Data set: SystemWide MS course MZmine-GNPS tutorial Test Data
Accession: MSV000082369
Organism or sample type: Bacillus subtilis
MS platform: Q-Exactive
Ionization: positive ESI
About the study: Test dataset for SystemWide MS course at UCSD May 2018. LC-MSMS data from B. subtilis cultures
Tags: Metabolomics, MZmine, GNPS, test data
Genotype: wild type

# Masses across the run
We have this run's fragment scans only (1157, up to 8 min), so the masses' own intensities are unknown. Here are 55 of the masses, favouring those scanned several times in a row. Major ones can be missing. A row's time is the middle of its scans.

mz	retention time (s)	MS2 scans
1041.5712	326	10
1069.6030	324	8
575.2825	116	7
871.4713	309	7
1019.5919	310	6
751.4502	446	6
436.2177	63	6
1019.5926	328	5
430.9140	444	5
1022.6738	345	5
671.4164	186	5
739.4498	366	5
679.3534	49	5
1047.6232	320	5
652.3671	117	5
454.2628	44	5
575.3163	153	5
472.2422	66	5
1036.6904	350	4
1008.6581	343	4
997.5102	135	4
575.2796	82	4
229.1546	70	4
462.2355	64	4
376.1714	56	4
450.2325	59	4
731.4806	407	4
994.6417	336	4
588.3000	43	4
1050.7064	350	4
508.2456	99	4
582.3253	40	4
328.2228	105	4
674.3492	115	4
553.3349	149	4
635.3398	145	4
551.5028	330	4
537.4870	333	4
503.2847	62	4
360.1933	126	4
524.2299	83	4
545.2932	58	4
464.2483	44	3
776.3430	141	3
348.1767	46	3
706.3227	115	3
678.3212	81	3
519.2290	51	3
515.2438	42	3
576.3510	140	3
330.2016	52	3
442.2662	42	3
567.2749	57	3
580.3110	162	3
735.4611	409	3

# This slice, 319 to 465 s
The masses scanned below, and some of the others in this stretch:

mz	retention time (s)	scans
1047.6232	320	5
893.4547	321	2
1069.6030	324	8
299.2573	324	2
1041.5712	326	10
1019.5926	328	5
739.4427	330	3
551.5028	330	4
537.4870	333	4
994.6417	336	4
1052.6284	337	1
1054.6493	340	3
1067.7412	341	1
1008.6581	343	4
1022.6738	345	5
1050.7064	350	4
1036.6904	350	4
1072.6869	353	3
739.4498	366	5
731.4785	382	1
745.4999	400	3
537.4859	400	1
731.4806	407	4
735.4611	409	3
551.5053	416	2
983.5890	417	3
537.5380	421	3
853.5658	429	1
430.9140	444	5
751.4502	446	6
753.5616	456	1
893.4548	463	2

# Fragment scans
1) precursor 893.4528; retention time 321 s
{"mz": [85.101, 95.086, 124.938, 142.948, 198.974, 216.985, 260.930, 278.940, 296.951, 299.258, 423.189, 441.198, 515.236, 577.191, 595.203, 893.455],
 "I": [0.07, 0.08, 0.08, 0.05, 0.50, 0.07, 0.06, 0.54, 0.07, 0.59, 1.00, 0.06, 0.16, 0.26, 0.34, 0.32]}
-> Small ions: 95.086 C7H11+, 85.101 C6H13+. Formula: undetermined. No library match.

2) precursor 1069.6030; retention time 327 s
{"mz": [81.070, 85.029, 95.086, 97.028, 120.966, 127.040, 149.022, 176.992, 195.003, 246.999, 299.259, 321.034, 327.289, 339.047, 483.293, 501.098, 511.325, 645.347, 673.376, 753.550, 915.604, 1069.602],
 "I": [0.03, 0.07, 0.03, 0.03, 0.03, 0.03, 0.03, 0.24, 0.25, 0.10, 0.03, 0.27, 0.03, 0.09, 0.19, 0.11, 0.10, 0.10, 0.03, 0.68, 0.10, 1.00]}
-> Ion formula probably C50H95NaO20P+.
Peak formulas, by exact mass:
m/z 81.070 C6H9+
m/z 85.029 C4H5O2+
m/z 95.086 C7H11+
m/z 97.028 C5H5O2+
m/z 127.040 C6H7O3+
m/z 149.022 C6H6NaO3+
m/z 176.992 C3H7NaO5P+
m/z 195.003 C3H9NaO6P+
m/z 246.999 C6H9NaO7P+
m/z 299.259 C18H35O3+
m/z 327.289 C20H39O3+
m/z 483.293 C24H44NaO8+
m/z 673.376 C32H58NaO13+
m/z 1069.602 C50H95NaO20P+ precursor

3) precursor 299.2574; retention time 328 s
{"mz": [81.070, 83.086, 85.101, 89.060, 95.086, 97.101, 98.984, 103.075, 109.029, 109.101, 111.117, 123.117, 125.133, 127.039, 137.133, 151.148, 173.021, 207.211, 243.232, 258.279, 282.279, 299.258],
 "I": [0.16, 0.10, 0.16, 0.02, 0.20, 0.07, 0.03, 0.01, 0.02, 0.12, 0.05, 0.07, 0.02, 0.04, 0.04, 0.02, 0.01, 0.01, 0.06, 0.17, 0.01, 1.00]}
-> A weak lead: MG 15:0, C18H36O4, [M+H-H2O]+.
Peak formulas, by exact mass:
m/z 81.070 C6H9+
m/z 83.086 C6H11+
m/z 85.101 C6H13+
m/z 95.086 C7H11+
m/z 97.101 C7H13+
m/z 103.075 C5H11O2+ (C13H24O lost)
m/z 109.101 C8H13+ (C10H22O3 lost)
m/z 111.117 C8H15+ (C10H20O3 lost)
m/z 123.117 C9H15+ (C9H20O3 lost)
m/z 125.133 C9H17+ (C9H18O3 lost)
m/z 137.133 C10H17+ (C8H18O3 lost)
m/z 151.148 C11H19+ (C7H16O3 lost)
m/z 207.211 C15H27+ (C3H8O3 lost)
m/z 243.232 C15H31O2+ (C3H4O lost)
m/z 299.258 C18H35O3+ precursor

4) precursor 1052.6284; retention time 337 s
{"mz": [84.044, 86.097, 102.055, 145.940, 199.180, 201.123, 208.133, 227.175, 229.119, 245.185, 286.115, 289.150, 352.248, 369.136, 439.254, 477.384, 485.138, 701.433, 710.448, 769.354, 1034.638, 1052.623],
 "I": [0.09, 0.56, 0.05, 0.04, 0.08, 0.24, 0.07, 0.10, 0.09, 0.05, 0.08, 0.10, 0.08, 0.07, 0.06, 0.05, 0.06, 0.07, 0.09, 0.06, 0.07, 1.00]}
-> Small ions: 102.055 C4H8NO2+, 86.097 C5H12N+, 84.044 C4H6NO+. Often a marker: 86.097 (leucine or isoleucine immonium), 84.044 (glutamate or glutamine fragment); isomers are possible. Formula: undetermined. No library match.

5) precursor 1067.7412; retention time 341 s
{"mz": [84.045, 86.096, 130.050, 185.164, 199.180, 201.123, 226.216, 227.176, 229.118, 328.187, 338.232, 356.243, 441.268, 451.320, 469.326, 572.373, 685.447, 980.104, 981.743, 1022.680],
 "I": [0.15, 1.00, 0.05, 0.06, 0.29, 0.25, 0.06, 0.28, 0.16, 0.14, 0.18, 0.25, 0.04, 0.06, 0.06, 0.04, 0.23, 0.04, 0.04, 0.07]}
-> Small ions: 130.050 C5H8NO3+, 86.096 C5H12N+, 84.045 C4H6NO+. Often a marker: 86.096 (leucine or isoleucine immonium); isomers are possible. Formula: undetermined. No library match.

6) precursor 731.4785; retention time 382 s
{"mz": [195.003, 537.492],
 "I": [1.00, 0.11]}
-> Ion C37H73NaO10P+, likely [M+Na]+ of C37H73O10P; structure open. Class: Glycerophospholipids.
Peak formulas, by exact mass:
m/z 195.003 C3H9NaO6P+

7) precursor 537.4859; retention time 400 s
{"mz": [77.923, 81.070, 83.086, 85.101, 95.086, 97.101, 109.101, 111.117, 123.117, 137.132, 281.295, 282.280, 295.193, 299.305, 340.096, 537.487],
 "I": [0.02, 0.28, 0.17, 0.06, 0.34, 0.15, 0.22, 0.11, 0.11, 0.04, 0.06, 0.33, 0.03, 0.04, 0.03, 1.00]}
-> Small ions: 137.132 C10H17+, 123.117 C9H15+, 111.117 C8H15+, 109.101 C8H13+, 97.101 C7H13+, 95.086 C7H11+, 85.101 C6H13+, 83.086 C6H11+, 81.070 C6H9+. Formula: undetermined. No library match.

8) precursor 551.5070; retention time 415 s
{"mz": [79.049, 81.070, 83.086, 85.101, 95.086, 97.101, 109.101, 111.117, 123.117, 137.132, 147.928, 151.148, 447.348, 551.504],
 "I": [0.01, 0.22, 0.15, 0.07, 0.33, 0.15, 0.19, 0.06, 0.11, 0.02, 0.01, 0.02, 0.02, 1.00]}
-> Small ions: 151.148 C11H19+, 137.132 C10H17+, 123.117 C9H15+, 111.117 C8H15+, 109.101 C8H13+, 97.101 C7H13+, 95.086 C7H11+, 85.101 C6H13+, 83.086 C6H11+, 81.070 C6H9+. Formula: undetermined. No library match.

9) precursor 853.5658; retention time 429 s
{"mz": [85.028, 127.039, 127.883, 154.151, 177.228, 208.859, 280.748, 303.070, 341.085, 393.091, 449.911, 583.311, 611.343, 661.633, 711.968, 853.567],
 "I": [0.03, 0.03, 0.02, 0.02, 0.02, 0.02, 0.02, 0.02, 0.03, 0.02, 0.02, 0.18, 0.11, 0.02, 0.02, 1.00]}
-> Small ions: 127.039 C6H7O3+, 85.028 C4H5O2+. Formula: undetermined. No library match.

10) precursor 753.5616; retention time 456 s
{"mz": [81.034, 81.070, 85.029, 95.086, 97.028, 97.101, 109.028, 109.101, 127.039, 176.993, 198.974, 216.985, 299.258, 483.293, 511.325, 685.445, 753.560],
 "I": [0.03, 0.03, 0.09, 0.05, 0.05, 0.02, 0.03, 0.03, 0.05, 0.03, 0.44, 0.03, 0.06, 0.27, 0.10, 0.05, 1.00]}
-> Small ions: 127.039 C6H7O3+, 109.101 C8H13+, 109.028 C6H5O2+, 97.028 C5H5O2+, 95.086 C7H11+, 85.029 C4H5O2+, 81.070 C6H9+, 81.034 C5H5O+. Formula: undetermined. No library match.

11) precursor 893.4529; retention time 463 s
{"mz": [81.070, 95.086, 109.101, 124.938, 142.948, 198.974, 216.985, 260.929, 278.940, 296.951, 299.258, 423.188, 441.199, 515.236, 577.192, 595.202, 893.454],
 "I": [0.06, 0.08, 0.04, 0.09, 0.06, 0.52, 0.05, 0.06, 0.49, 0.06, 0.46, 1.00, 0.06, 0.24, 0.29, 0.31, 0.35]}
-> Small ions: 95.086 C7H11+, 81.070 C6H9+. Formula: undetermined. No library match.

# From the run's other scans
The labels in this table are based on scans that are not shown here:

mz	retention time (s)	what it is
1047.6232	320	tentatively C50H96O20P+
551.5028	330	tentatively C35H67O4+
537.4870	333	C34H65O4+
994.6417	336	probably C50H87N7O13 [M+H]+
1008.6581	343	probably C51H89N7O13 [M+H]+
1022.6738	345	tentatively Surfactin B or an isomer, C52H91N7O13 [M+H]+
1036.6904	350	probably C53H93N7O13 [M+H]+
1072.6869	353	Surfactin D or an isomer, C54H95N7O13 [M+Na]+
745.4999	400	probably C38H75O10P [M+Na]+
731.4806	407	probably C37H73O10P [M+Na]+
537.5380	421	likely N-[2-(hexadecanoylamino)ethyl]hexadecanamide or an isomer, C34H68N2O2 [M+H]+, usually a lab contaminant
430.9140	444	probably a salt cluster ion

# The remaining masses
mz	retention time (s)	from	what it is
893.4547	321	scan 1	unknown
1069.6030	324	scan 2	tentatively C50H95NaO20P+
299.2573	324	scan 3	tentatively MG 15:0, C18H36O4 [M+H-H2O]+
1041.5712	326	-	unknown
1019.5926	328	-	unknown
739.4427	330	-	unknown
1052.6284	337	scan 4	unknown
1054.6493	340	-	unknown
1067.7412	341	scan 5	unknown
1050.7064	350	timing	probably [M+H]+ of the molecule that gives 1072.6869 (Surfactin D or an isomer)
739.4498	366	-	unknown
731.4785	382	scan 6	probably C37H73O10P [M+Na]+
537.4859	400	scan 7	unknown
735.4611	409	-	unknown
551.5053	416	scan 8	unknown
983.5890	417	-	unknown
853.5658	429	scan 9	unknown
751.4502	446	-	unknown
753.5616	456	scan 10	unknown
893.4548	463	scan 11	unknown

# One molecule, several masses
- At 353 s, 2 masses probably come from one molecule, Surfactin D or an isomer (C54H95N7O13): 1072.6869 [M+Na]+ and 1050.7064 [M+H]+.